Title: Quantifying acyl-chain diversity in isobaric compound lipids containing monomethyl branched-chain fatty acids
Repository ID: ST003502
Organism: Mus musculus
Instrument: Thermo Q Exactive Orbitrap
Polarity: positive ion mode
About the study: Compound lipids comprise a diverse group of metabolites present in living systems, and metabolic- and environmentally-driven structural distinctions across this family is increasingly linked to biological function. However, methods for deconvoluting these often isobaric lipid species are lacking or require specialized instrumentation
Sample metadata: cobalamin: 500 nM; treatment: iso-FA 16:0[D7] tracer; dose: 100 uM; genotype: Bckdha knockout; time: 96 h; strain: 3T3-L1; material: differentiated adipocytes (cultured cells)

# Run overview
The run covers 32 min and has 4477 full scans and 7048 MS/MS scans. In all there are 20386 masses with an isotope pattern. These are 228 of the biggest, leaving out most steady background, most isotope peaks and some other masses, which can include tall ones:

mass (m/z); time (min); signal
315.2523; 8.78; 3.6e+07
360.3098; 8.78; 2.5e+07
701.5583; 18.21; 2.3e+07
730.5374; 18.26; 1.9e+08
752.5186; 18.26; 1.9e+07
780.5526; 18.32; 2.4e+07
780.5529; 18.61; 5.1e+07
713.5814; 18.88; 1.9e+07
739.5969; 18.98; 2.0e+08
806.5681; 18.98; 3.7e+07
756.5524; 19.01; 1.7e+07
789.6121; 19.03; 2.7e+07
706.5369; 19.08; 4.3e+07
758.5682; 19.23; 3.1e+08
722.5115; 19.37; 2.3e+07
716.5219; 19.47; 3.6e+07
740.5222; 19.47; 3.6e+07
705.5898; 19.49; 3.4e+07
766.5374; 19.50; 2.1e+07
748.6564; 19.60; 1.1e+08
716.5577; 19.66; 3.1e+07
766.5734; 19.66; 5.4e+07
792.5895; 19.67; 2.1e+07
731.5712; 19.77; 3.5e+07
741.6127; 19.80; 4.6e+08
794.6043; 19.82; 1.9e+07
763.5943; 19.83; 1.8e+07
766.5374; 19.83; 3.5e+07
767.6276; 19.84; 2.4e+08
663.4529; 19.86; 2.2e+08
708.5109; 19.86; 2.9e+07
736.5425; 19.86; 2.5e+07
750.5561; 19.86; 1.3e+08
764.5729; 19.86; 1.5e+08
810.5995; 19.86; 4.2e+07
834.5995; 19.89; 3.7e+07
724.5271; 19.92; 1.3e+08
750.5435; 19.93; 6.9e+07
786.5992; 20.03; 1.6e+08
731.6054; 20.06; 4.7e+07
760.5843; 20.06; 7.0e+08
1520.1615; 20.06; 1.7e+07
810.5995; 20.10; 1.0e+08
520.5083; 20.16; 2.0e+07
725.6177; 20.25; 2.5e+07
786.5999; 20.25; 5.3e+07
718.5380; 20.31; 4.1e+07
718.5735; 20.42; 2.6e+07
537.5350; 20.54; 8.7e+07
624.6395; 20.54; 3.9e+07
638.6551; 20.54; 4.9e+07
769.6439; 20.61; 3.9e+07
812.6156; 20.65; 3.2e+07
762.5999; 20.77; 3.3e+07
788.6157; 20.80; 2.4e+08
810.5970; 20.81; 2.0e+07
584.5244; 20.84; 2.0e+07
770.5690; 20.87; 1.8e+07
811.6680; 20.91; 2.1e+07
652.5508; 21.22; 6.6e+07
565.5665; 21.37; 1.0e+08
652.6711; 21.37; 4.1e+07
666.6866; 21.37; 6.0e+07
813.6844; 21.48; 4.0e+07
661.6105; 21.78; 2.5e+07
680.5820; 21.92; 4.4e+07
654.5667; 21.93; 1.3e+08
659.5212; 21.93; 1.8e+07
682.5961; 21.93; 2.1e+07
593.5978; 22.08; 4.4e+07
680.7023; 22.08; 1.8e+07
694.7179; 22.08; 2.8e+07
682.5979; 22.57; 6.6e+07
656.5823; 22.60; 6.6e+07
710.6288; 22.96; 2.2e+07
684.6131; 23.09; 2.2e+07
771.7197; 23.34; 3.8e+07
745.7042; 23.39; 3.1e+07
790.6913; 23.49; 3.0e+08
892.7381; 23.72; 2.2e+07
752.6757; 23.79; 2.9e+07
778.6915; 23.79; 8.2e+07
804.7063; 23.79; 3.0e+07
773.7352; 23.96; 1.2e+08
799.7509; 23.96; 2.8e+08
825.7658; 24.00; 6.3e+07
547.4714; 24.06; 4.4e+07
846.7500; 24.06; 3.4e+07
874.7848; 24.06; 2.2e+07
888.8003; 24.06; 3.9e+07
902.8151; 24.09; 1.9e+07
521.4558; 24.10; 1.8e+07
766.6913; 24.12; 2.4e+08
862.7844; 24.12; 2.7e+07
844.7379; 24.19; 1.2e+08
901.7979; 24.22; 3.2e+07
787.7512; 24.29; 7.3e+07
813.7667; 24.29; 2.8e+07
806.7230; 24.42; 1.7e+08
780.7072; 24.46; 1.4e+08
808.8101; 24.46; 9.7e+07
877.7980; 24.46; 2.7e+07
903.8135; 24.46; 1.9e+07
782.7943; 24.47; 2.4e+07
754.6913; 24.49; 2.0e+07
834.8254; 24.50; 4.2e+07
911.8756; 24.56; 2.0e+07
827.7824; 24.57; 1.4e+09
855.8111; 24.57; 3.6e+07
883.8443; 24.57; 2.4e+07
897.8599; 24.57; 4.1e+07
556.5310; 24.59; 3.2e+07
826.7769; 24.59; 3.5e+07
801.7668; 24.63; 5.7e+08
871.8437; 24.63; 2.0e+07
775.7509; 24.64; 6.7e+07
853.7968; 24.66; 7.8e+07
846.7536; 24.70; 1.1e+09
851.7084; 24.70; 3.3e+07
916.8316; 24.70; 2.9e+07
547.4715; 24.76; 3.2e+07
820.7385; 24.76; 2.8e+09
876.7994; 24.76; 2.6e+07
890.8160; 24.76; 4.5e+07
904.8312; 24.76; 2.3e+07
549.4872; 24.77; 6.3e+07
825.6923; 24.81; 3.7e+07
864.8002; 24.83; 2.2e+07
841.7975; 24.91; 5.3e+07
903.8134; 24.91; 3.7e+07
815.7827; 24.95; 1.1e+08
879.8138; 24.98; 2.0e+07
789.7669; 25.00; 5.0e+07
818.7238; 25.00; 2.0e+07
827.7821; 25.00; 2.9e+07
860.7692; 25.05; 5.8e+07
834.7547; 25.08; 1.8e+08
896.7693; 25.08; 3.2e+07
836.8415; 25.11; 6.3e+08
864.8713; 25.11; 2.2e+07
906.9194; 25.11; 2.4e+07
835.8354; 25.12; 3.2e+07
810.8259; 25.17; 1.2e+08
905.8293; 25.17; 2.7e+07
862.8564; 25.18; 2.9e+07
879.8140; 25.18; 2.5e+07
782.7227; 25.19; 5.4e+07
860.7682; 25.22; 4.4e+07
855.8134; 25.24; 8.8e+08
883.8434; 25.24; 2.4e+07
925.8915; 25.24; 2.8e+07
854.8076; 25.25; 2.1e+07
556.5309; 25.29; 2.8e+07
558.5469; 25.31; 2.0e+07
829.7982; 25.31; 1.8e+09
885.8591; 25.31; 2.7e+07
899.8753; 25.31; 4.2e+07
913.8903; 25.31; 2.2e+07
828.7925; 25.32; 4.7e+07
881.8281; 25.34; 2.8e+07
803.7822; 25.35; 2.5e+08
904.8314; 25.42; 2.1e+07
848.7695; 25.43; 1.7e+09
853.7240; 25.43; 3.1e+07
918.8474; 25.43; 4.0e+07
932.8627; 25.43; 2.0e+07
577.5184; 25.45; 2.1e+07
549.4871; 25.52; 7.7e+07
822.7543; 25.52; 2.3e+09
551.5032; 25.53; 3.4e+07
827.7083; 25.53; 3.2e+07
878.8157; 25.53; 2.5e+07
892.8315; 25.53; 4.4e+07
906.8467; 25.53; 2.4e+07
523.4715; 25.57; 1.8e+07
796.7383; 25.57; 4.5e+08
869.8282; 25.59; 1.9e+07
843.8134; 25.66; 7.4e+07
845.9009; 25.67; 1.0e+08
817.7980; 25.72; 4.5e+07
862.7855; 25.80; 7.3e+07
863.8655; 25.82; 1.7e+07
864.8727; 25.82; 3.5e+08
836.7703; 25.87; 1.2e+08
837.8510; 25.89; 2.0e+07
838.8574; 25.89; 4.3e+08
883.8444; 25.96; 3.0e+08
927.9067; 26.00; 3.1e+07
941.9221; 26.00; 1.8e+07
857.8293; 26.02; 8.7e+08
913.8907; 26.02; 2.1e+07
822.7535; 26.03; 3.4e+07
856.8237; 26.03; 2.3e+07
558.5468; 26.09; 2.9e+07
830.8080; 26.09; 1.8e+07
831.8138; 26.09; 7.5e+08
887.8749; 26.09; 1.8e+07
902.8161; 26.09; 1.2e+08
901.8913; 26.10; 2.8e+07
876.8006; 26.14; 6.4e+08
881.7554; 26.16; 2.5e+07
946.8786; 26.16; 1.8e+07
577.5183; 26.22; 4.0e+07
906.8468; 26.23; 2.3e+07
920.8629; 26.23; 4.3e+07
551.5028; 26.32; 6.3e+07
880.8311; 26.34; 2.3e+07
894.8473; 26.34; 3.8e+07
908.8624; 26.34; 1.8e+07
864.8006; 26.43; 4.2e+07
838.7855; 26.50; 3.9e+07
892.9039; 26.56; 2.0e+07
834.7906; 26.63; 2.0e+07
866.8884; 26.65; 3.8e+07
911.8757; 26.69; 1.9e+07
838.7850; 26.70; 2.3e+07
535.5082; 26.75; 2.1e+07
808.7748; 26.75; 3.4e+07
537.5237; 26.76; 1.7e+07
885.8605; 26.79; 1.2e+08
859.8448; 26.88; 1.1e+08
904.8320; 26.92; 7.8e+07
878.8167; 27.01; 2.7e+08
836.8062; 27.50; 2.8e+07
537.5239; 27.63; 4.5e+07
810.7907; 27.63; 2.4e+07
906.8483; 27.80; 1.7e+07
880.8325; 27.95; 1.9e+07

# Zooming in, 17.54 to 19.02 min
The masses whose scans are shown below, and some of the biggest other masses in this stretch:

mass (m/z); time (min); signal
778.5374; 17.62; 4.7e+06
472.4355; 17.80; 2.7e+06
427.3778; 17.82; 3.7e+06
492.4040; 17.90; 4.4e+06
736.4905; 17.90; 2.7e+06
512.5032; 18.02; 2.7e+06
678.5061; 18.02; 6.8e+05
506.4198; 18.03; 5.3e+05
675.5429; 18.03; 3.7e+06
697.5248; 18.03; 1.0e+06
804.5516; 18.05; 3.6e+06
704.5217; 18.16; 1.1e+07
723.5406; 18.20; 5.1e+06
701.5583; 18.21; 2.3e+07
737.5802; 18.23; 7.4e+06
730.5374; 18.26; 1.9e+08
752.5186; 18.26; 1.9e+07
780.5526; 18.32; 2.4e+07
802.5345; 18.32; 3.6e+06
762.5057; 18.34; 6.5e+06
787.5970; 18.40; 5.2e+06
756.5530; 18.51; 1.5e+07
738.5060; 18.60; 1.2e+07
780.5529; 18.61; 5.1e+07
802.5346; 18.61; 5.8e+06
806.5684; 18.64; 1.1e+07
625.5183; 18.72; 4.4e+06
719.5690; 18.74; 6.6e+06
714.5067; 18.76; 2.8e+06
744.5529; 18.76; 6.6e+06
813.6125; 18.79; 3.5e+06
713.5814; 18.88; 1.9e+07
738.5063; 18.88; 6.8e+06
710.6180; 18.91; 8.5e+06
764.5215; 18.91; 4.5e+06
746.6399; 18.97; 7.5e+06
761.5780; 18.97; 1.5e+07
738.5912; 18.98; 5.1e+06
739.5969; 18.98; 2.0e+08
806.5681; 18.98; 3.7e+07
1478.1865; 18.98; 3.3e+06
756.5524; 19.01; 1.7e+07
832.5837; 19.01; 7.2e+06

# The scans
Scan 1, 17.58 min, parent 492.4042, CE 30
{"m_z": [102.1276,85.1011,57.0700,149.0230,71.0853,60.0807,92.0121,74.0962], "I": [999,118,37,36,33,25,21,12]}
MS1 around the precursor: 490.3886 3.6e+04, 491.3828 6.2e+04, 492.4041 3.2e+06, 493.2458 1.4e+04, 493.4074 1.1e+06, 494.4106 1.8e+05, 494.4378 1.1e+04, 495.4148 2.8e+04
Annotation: Best ion formula, uncertain: C30H54NO4+. Confidence 0.81.
Peak assignments:
- 85.1011 C6H13+

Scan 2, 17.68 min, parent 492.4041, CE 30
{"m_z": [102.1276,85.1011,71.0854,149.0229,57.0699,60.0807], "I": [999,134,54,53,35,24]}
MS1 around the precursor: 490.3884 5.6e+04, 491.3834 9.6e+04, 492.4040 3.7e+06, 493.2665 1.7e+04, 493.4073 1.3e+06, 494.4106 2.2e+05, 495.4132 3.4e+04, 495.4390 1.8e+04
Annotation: Best ion formula, uncertain: C30H54NO4+. Confidence 0.81.
Peak assignments:
- 149.0229 C8H5O3+
- 85.1011 C6H13+
- 71.0854 C5H11+

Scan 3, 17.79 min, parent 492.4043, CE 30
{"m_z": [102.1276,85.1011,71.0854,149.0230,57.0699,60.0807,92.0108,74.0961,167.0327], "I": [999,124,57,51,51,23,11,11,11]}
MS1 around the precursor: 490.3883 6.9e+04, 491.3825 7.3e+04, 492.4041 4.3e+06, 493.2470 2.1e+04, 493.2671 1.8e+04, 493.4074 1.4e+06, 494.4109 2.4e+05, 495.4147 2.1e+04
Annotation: Best ion formula, uncertain: C30H54NO4+. Confidence 0.81.
Peak assignments:
- 149.0230 C8H5O3+
- 85.1011 C6H13+
- 71.0854 C5H11+
- 57.0699 C4H9+

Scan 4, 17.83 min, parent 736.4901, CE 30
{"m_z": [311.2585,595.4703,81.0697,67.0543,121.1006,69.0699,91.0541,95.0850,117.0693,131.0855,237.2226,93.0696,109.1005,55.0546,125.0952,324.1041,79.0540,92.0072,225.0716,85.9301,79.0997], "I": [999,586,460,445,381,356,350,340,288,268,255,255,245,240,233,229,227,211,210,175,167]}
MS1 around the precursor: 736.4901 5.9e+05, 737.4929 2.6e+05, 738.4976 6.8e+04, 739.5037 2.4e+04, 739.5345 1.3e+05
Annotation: [M+H]+ of PE 36:6, C41H70NO8P (rule-based lipid annotation). Only the total of carbons and double bonds is known.
Peak assignments:
- 595.4703 C39H63O4+ (C2H8NO4P lost)
- 311.2585 C19H35O3+
- 131.0855 C10H11+
- 125.0952 C8H13O+
- 121.1006 C9H13+
- 117.0693 C9H9+
- 109.1005 C8H13+
- 95.0850 C7H11+
- 93.0696 C7H9+
- 91.0541 C7H7+
- 81.0697 C6H9+
- 79.0540 C6H7+
- 69.0699 C5H9+
- 67.0543 C5H7+
- 55.0546 C4H7+

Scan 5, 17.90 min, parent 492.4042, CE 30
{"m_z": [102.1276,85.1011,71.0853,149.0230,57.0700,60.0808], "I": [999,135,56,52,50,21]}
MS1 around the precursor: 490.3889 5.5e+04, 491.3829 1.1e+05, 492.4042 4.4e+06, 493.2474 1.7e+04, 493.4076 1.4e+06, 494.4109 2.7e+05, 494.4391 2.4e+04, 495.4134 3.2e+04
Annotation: Best ion formula, uncertain: C30H54NO4+. Confidence 0.81.
Peak assignments:
- 149.0230 C8H5O3+
- 85.1011 C6H13+
- 71.0853 C5H11+
- 57.0700 C4H9+

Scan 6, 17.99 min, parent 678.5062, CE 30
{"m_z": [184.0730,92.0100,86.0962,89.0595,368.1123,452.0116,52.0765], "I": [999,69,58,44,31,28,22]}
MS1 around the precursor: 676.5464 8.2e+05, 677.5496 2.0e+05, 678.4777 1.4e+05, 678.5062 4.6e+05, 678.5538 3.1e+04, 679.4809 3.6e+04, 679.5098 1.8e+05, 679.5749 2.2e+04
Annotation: phosphatidylcholine; PC 28:0; C36H72NO8P; [M+H]+. Only the total of carbons and double bonds is known.
Peak assignments:
- 184.0730 C5H15NO4P+
- 86.0962 C5H12N+

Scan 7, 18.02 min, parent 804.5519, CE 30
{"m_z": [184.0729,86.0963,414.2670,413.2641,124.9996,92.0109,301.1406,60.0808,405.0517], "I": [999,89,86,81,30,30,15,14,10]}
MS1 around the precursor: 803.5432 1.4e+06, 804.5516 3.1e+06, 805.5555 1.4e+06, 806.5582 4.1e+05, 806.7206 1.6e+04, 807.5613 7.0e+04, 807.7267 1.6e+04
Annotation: Level 3: PC 38:7 | C46H78NO8P | [M+H]+. Sum composition; the individual chains are not resolved.
Peak assignments:
- 413.2641 C19H42O7P+
- 184.0729 C5H15NO4P+
- 86.0963 C5H12N+

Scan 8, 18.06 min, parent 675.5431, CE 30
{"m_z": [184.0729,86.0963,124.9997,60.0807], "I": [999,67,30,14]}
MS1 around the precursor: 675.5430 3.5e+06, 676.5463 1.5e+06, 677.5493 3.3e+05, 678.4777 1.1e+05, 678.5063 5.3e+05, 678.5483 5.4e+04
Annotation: Ion formula C37H76N2O6P+; adduct and structure open. Confidence 1.00.
Peak assignments:
- 184.0729 C5H15NO4P+
- 86.0963 C5H12N+

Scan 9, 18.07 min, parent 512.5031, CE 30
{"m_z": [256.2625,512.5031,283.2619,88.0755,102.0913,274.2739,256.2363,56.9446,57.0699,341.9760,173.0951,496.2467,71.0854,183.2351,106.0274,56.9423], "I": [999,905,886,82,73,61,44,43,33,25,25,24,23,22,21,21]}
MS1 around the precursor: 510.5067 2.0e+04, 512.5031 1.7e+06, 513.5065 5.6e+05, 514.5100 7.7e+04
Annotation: Ion formula C32H66NO3+; adduct and structure open. Confidence 0.99.
Peak assignments:
- 512.5031 C32H66NO3+ precursor
- 283.2619 C18H35O2+
- 274.2739 C16H36NO2+
- 256.2625 C16H34NO+
- 102.0913 C5H12NO+
- 88.0755 C4H10NO+

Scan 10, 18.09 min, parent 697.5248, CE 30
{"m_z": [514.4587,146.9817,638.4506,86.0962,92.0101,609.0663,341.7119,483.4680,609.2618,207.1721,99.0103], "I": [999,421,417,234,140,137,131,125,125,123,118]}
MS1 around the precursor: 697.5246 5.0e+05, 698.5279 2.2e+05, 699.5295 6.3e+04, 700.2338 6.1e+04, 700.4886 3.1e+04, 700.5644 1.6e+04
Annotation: Lipid SM 32:1;O2 (C37H75N2O6P, [M+Na]+); chains and positions are not fixed. Confidence 0.97.
Peak assignments:
- 638.4506 C34H66NNaO6P+ (C3H9N lost)
- 207.1721 C12H24NaO+
- 146.9817 C2H5NaO4P+
- 92.0101 C3H3NNaO+
- 86.0962 C5H12N+

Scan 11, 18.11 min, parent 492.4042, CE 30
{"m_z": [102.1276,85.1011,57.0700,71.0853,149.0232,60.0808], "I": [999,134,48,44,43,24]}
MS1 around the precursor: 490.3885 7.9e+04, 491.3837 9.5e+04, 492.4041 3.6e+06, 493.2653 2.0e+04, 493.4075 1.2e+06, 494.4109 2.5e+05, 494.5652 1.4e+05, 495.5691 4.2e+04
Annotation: Best ion formula, uncertain: C30H54NO4+. Confidence 0.81.
Peak assignments:
- 149.0232 C8H5O3+
- 85.1011 C6H13+
- 71.0853 C5H11+
- 57.0700 C4H9+

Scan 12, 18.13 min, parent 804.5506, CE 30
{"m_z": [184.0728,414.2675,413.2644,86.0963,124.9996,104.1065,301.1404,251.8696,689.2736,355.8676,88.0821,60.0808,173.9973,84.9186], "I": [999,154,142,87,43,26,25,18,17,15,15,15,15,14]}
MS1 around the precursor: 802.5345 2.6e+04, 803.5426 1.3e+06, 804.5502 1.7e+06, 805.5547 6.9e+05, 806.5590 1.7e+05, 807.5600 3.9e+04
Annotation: phosphatidylcholine; PC 38:7; C46H78NO8P; [M+H]+.
Peak assignments:
- 413.2644 C19H42O7P+
- 184.0728 C5H15NO4P+
- 124.9996 C2H6O4P+
- 86.0963 C5H12N+

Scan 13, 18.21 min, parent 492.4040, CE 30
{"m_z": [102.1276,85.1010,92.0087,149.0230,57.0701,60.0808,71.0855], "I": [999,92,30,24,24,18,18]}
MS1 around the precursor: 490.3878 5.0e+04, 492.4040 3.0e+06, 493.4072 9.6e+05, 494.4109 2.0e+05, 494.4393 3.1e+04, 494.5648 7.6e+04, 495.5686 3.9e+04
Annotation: Best ion formula, uncertain: C30H54NO4+. Confidence 0.81.
Peak assignments:
- 85.1010 C6H13+

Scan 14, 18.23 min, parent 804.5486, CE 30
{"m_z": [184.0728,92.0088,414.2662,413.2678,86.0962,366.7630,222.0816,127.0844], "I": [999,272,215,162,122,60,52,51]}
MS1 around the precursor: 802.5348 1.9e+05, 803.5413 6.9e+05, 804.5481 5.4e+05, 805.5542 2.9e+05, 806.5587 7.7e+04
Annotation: Lipid PC 38:7 (C46H78NO8P, [M+H]+); chains and positions are not fixed. Confidence 0.93.
Peak assignments:
- 413.2678 C26H37O4+
- 184.0728 C5H15NO4P+
- 86.0962 C5H12N+

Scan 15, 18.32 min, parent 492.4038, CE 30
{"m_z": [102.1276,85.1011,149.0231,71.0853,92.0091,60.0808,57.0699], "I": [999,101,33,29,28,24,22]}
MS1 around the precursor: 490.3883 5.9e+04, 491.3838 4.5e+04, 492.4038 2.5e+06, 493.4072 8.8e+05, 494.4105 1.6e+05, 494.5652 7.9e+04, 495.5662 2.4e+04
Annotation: Best ion formula, uncertain: C30H54NO4+. Confidence 0.81.
Peak assignments:
- 85.1011 C6H13+

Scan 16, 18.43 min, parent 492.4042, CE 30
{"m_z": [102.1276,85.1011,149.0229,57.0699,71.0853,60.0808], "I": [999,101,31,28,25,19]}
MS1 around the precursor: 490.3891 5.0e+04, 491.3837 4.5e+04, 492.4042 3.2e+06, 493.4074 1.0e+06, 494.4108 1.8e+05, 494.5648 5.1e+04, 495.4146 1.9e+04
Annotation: Best ion formula, uncertain: C30H54NO4+. Confidence 0.81.
Peak assignments:
- 85.1011 C6H13+

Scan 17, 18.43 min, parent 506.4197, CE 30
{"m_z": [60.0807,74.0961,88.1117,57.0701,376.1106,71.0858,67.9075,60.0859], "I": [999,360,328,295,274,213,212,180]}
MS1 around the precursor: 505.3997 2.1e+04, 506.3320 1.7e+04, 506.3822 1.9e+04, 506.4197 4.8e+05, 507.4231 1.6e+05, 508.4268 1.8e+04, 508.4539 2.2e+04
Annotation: Best ion formula, uncertain: C31H56NO4+. Confidence 0.69.
Peak assignments:
- 71.0858 C5H11+
- 57.0701 C4H9+

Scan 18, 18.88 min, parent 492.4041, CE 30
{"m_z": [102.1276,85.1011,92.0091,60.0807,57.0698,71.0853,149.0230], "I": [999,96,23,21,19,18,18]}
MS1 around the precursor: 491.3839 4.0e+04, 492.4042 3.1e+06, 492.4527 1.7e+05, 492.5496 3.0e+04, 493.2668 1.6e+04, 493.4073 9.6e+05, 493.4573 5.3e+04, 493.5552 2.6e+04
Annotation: Best ion formula, uncertain: C30H54NO4+. Confidence 0.81.
Peak assignments:
- 85.1011 C6H13+

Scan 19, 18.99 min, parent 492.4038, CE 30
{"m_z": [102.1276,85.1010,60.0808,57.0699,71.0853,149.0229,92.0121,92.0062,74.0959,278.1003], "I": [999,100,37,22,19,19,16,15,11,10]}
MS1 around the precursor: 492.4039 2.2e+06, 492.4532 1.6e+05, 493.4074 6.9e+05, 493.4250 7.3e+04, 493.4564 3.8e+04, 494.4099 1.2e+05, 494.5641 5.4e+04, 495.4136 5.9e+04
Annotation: Best ion formula, uncertain: C30H54NO4+. Confidence 0.81.
Peak assignments:
- 85.1010 C6H13+

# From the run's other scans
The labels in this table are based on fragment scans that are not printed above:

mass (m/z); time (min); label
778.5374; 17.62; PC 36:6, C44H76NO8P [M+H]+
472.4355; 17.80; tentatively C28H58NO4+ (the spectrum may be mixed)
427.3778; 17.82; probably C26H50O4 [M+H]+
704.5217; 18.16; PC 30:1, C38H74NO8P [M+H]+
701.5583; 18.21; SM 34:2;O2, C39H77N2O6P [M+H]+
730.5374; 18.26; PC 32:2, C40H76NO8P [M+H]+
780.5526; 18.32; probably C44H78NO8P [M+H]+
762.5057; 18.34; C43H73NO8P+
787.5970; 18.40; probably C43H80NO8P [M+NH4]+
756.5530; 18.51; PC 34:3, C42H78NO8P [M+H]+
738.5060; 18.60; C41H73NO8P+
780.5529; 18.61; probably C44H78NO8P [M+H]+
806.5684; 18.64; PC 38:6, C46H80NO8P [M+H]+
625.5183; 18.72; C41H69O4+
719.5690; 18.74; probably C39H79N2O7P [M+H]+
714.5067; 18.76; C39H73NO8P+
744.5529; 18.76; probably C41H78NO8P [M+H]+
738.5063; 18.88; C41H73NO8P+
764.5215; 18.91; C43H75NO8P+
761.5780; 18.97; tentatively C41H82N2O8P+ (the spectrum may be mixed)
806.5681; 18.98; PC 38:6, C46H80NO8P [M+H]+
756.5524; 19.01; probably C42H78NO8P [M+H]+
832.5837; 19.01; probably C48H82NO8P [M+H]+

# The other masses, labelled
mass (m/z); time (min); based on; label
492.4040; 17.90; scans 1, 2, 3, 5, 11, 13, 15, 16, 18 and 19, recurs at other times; tentatively C30H54NO4+ (perhaps background, or a peak's tail)
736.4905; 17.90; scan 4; PE 36:6, C41H70NO8P [M+H]+
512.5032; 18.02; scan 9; C32H66NO3+
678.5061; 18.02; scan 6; PC 28:0, C36H72NO8P [M+H]+
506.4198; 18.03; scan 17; tentatively C31H56NO4+
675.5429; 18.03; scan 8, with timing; probably [M+H]+ of the molecule that gives 697.5248 (SM 32:1;O2)
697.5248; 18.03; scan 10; SM 32:1;O2, C37H75N2O6P [M+Na]+
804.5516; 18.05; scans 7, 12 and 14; PC 38:7, C46H78NO8P [M+H]+
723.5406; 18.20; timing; probably [M+Na]+ of the molecule that gives 701.5583 (SM 34:2;O2)
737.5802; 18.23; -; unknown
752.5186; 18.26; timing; probably [M+Na]+ of the molecule that gives 730.5374 (PC 32:2)
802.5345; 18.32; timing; probably [M+Na]+ of the molecule that gives 780.5526 (C44H78NO8P)
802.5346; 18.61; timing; probably [M+Na]+ of the molecule that gives 780.5529 (C44H78NO8P)
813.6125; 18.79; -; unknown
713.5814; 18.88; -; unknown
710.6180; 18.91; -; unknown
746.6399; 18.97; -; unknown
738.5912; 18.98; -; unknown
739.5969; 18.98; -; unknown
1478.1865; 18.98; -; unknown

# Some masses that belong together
- At 18.03 min, 2 masses probably come from one molecule, SM 32:1;O2 (C37H75N2O6P): 697.5248 [M+Na]+ and 675.5429 [M+H]+.
- At 18.21 min, 2 masses probably come from one molecule, SM 34:2;O2 (C39H77N2O6P): 701.5583 [M+H]+ and 723.5406 [M+Na]+.
- At 18.26 min, 2 masses probably come from one molecule, PC 32:2 (C40H76NO8P): 730.5374 [M+H]+ and 752.5186 [M+Na]+.
- At 18.32 min, 2 masses probably come from one molecule, C44H78NO8P: 780.5526 [M+H]+ and 802.5345 [M+Na]+.
- At 18.61 min, 2 masses probably come from one molecule, C44H78NO8P: 780.5529 [M+H]+ and 802.5346 [M+Na]+.